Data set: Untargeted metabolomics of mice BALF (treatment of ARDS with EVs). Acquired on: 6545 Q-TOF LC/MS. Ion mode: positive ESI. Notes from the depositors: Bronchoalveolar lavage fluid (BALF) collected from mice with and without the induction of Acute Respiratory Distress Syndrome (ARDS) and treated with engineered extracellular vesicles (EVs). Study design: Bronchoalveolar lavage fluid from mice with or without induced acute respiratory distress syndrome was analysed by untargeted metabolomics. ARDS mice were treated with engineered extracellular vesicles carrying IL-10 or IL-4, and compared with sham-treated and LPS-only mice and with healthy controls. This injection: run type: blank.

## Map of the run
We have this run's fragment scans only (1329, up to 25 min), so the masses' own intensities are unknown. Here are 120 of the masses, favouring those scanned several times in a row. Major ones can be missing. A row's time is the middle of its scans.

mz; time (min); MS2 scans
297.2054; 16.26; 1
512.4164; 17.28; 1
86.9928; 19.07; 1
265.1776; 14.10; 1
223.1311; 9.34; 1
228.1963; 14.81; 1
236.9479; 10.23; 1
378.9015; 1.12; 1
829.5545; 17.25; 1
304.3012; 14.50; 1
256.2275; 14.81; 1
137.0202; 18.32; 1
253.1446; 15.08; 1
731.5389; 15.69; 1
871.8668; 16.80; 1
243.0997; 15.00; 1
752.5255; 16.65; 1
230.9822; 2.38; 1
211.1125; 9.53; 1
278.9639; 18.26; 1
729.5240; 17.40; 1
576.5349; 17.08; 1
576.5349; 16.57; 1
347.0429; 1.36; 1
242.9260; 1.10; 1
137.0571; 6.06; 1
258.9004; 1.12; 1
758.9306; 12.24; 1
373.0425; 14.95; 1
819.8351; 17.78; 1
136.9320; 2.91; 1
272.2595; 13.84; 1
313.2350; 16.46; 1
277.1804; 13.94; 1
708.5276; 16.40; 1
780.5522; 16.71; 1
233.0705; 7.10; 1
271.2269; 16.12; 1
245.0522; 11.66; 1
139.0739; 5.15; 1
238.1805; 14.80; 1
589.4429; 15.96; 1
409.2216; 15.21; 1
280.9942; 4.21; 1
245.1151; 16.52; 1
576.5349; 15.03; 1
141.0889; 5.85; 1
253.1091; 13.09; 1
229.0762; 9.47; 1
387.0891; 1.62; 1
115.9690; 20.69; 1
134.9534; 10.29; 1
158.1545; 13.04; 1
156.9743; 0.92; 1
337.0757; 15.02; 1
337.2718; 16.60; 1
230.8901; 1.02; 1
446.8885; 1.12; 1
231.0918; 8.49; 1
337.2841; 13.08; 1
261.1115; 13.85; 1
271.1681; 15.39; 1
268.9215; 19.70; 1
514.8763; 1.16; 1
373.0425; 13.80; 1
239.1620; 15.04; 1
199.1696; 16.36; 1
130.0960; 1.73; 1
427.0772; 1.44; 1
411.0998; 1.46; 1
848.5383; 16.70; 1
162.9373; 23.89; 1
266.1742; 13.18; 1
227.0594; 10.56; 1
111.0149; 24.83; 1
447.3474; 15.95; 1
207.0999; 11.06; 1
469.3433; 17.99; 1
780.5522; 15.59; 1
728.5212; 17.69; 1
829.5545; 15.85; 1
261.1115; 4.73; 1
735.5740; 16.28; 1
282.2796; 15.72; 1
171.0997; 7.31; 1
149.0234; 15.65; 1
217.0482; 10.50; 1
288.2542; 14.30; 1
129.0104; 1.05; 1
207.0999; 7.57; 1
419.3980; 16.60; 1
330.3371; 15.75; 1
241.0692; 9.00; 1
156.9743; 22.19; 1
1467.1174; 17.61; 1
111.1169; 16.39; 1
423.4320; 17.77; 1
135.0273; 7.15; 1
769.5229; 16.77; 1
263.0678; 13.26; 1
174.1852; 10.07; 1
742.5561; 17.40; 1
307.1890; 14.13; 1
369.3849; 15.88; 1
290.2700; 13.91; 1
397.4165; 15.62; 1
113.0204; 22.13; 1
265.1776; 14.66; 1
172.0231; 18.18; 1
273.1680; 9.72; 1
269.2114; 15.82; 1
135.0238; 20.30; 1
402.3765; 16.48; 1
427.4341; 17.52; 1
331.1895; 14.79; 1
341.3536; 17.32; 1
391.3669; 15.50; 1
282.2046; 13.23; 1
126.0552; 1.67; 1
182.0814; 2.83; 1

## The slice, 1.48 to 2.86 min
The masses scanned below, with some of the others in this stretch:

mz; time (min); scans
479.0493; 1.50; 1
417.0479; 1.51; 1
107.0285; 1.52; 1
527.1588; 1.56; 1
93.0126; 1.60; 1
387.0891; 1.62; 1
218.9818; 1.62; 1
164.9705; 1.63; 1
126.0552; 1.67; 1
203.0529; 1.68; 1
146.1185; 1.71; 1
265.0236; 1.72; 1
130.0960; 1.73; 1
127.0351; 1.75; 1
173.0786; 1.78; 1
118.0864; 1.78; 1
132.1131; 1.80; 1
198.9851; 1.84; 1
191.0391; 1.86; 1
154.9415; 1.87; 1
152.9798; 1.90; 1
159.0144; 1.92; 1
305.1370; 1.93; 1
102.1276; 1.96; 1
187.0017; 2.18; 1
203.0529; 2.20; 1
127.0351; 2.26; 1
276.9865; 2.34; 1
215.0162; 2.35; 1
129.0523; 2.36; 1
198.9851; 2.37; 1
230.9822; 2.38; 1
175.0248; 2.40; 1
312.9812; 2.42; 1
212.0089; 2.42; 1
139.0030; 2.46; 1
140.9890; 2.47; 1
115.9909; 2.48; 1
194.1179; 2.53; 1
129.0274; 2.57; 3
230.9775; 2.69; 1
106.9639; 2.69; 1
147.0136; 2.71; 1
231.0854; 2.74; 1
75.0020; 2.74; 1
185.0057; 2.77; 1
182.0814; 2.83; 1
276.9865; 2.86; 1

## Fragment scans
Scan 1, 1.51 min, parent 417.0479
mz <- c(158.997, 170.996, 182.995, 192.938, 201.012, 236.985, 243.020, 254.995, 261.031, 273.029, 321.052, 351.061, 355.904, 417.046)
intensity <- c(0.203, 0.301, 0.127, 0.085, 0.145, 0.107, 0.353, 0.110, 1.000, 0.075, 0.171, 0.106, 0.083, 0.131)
Neutral losses: C6H10O5 to 254.995, C6H12O6 to 236.985. Candidate ion formulas, none certain: C13H19KN2O9P+ 0.11.

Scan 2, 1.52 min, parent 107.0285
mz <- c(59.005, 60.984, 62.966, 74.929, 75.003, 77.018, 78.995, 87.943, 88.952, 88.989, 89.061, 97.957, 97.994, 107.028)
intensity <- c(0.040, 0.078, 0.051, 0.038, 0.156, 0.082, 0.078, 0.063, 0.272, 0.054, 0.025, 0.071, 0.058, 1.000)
Neutral losses: CH2O to 77.018, CH4O to 75.003.

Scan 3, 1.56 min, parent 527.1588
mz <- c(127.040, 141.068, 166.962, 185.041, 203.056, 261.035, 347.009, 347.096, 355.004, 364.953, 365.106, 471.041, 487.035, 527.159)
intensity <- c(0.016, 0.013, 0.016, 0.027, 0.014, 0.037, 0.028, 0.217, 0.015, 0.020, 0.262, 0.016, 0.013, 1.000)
Composition C18H32NaO16+; not identified further. Estimated probability 1.00.

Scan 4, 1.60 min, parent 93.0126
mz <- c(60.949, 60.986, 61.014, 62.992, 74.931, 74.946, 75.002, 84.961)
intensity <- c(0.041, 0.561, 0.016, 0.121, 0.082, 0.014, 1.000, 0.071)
Neutral losses: H2O to 75.002, CH4O to 60.986. Likely formula CH4N2OS ([M+H]+, ion CH5N2OS+). Estimated probability 0.84.
Chance of each structure for CH4N2OS [M+H]+:
- hydroxythiourea, NC(=S)NO: 0.11
- diazenyl-methyl-oxidosulfanium, C[S+]([O-])N=N: 0.07
- hydroxy (1E)-N-aminomethanimidothioate, NN=CSO: 0.04
- hydroxy carbamimidothioate, N=C(N)SO: 0.03
- methoxysulfanyldiazene, COSN=N: 0.03
- none of these: 0.72

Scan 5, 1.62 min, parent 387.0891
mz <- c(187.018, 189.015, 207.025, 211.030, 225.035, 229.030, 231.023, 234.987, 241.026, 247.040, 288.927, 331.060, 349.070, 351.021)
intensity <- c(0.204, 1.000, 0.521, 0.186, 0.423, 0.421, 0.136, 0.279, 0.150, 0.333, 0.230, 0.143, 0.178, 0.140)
Neutral losses: C6H10O5 to 225.035, C6H12O6 to 207.025.

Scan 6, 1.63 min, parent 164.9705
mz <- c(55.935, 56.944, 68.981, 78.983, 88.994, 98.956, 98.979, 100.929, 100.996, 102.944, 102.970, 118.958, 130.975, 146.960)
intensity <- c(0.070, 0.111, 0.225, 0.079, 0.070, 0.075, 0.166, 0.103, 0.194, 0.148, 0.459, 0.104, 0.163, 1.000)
Neutral losses: H2O to 146.960. Ion formula probably C3H2ClN2O4+. Estimated probability 0.72.

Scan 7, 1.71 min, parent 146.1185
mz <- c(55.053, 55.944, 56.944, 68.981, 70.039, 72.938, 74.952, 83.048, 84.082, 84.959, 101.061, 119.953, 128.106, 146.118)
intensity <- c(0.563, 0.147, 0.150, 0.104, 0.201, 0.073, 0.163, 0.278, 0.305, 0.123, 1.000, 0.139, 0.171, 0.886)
Composition C7H16NO2+; not identified further. Estimated probability 0.99.

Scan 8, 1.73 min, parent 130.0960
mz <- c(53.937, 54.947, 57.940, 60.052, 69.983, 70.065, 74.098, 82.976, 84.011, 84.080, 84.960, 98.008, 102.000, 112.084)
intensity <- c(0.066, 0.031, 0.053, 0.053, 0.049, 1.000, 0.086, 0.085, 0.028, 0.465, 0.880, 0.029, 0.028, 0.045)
No confident match or formula.

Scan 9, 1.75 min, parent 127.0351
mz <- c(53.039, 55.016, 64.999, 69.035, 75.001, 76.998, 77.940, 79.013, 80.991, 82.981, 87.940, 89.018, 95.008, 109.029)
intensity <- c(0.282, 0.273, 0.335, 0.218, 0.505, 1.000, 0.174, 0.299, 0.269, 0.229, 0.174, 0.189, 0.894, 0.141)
Probably not a sample metabolite as such: magnesium adduct ion, MgC3H7N2O2+. Estimated probability 0.71.

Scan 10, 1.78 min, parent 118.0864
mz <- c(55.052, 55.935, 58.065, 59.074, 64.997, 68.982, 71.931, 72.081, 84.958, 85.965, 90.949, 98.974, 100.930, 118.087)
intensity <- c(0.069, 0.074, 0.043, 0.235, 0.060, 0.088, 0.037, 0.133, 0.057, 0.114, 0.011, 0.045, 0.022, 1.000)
Neutral losses: CH2O2 to 72.081, C2H4O2 to 58.065. Composition C5H12NO2+; not identified further.

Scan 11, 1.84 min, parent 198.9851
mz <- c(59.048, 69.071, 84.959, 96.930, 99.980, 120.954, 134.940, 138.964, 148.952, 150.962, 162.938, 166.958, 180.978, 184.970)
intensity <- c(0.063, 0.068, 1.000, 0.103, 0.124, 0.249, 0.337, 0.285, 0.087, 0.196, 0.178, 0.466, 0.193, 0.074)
Likely inorganic or metal-containing ion. Estimated probability 0.80.

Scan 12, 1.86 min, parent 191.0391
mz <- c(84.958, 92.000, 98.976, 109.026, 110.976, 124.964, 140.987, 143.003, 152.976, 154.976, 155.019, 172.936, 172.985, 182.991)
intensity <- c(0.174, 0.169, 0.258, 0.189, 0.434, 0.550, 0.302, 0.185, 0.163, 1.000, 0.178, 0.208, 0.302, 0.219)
Not annotated.

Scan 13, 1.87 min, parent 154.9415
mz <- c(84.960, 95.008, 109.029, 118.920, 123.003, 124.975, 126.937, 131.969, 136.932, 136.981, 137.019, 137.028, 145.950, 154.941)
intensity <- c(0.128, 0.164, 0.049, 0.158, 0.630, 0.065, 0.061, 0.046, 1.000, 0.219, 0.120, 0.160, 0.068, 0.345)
Neutral losses: H2O to 136.932, 2 H2O to 118.920.

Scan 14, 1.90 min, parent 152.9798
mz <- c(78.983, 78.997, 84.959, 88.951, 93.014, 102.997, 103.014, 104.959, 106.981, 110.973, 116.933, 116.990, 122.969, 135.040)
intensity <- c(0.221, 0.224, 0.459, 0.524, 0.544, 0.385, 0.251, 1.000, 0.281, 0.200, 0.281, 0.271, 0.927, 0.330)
Neutral losses: CH2O to 122.969. Ion formula probably C2H5N2O2S2+. Some main peaks are unassigned, so the spectrum may be mixed.

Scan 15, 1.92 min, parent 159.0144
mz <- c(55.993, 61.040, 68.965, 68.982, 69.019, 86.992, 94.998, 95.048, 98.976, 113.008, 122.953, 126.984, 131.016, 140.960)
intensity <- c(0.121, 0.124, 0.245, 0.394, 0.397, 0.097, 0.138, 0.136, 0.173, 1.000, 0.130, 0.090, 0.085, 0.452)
Neutral losses: CH2O2 to 113.008, CH2O2 + H2O to 94.998.

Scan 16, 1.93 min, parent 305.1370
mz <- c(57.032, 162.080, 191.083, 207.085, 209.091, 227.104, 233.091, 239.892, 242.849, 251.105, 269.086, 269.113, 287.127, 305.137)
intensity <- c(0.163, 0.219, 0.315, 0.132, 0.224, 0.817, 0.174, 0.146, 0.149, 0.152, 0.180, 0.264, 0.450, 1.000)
Neutral losses: H2O to 287.127, 3 H2O to 251.105.

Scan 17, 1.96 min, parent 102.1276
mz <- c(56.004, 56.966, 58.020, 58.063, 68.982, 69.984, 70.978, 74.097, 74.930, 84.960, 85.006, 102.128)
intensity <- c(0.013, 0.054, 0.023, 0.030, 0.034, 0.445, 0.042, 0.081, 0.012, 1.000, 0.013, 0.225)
Composition C6H16N+; not identified further. Some main peaks are unassigned, so the spectrum may be mixed.

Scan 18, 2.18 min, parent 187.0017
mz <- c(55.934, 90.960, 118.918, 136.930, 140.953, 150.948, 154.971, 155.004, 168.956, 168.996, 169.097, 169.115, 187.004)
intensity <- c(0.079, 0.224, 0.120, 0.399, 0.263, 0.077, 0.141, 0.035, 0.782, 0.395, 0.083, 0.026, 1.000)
Likely inorganic or metal-containing ion. Estimated probability 0.80.

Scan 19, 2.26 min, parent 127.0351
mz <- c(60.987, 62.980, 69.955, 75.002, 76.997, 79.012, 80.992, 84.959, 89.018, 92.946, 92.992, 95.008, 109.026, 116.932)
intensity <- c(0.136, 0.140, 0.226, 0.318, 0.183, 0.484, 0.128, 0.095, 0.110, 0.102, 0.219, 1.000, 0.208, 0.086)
Probably not a sample metabolite as such: magnesium adduct ion, MgC3H7N2O2+. Estimated probability 0.71.

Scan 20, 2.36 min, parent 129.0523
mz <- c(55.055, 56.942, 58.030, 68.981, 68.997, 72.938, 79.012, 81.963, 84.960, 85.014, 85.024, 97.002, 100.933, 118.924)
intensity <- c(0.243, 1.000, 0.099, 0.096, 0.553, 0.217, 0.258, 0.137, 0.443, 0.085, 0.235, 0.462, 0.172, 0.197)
No annotation.

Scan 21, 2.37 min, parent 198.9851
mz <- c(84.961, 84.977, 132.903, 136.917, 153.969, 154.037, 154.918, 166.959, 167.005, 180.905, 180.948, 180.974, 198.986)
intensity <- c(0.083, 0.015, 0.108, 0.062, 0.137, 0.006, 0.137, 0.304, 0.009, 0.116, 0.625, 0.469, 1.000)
Likely inorganic or metal-containing ion. Estimated probability 0.80.

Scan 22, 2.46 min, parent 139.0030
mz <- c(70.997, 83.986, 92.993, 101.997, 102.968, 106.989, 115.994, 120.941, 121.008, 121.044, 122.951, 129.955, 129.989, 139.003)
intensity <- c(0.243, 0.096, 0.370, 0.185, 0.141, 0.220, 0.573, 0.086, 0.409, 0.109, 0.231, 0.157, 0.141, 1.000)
Ion formula probably C6H3O4+. This scan alone may not settle the call. Some main peaks are unassigned, so the spectrum may be mixed.

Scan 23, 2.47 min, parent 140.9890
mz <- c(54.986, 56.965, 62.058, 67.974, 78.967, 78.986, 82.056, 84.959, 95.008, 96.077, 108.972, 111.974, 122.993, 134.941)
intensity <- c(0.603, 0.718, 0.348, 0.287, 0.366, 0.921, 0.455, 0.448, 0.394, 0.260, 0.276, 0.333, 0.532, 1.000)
Unknown.

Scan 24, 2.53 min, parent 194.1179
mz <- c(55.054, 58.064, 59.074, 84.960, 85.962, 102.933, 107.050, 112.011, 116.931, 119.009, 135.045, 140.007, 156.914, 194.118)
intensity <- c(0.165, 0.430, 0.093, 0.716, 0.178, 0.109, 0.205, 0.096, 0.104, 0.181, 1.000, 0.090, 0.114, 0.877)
Composition C11H16NO2+; not identified further. Estimated probability 1.00.
Chance of each structure for C11H16NO2 [M]+:
- (4-carboxyphenyl)methyl-trimethylazanium, C[N+](C)(C)Cc1ccc(C(=O)O)cc1: 0.52
- (3-carboxyphenyl)methyl-trimethylazanium, C[N+](C)(C)Cc1cccc(C(=O)O)c1: 0.05
- none of these: 0.43

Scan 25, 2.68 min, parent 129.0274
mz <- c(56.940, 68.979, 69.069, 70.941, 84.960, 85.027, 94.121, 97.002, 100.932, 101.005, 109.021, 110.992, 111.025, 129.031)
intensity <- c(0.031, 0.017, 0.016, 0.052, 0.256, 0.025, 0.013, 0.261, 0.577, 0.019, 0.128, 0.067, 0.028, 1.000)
Likely inorganic or metal-containing ion. Estimated probability 0.80.

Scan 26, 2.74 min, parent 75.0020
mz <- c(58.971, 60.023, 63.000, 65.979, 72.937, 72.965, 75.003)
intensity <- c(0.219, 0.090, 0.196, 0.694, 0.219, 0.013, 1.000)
Likely inorganic or metal-containing ion. Estimated probability 0.80.

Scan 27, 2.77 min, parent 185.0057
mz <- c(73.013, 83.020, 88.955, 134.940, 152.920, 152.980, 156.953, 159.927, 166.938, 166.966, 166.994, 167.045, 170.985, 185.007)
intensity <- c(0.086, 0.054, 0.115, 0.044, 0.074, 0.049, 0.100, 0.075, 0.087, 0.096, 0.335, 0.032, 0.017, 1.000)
Neutral losses: H2O to 166.994, CH4O to 152.980. Ion formula probably C5H6NaO6+. This ion alone may not settle the call.

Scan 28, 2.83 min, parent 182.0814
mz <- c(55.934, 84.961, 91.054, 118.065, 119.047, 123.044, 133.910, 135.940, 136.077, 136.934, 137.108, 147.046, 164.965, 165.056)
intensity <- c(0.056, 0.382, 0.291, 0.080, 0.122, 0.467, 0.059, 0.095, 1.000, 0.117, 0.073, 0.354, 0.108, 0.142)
[M+H]+ of C9H11NO3, probably Tyrosine, NC(Cc1ccc(O)cc1)C(=O)O. This scan alone may not settle the call. Estimated probability 0.85.
Chance of each structure for C9H11NO3 [M+H]+:
- Tyrosine, NC(Cc1ccc(O)cc1)C(=O)O: 0.85
- none of these: 0.15

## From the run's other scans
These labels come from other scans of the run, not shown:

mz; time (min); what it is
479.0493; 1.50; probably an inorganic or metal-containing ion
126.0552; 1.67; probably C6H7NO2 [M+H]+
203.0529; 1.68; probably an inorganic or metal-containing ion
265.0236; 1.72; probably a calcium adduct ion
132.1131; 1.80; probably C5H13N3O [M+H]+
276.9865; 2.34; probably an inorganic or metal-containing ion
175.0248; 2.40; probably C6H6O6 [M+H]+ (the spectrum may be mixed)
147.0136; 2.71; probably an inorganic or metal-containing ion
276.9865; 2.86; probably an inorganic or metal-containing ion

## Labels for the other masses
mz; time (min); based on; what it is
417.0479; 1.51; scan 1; no label
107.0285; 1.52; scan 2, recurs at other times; no label (perhaps background, or a peak's tail)
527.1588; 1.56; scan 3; C18H32NaO16+
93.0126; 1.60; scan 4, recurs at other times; probably CH4N2OS [M+H]+ (perhaps background, or a peak's tail)
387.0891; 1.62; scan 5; no label
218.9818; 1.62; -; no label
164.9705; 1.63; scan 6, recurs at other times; tentatively C3H2ClN2O4+ (perhaps background, or a peak's tail)
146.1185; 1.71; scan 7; C7H16NO2+
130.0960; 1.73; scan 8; no label
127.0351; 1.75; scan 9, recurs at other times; probably a magnesium adduct ion (perhaps background, or a peak's tail)
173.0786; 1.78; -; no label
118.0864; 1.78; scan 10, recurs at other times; probably C5H12NO2+ (perhaps background, or a peak's tail)
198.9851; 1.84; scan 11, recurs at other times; probably an inorganic or metal-containing ion (perhaps background, or a peak's tail)
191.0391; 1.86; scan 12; no label
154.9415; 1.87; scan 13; no label
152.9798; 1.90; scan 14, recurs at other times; tentatively C2H5N2O2S2+ (the spectrum may be mixed) (perhaps background, or a peak's tail)
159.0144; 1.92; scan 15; no label
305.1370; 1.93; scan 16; no label
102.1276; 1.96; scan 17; probably C6H16N+ (the spectrum may be mixed)
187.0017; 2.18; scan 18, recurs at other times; probably an inorganic or metal-containing ion (perhaps background, or a peak's tail)
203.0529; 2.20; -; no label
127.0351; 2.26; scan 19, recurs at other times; probably a magnesium adduct ion (perhaps background, or a peak's tail)
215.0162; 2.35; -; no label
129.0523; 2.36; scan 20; no label
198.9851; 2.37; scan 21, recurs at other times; probably an inorganic or metal-containing ion (perhaps background, or a peak's tail)
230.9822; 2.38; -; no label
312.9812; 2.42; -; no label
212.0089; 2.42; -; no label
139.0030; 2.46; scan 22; tentatively C6H3O4+ (the spectrum may be mixed)
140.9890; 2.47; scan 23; no label
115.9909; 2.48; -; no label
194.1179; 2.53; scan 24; C11H16NO2+
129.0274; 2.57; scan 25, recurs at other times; probably an inorganic or metal-containing ion (perhaps background, or a peak's tail)
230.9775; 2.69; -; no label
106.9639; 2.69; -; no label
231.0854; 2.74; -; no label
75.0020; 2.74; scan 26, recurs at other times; probably an inorganic or metal-containing ion (perhaps background, or a peak's tail)
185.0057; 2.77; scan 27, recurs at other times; tentatively C5H6NaO6+ (perhaps background, or a peak's tail)
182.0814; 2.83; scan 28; likely Tyrosine, C9H11NO3 [M+H]+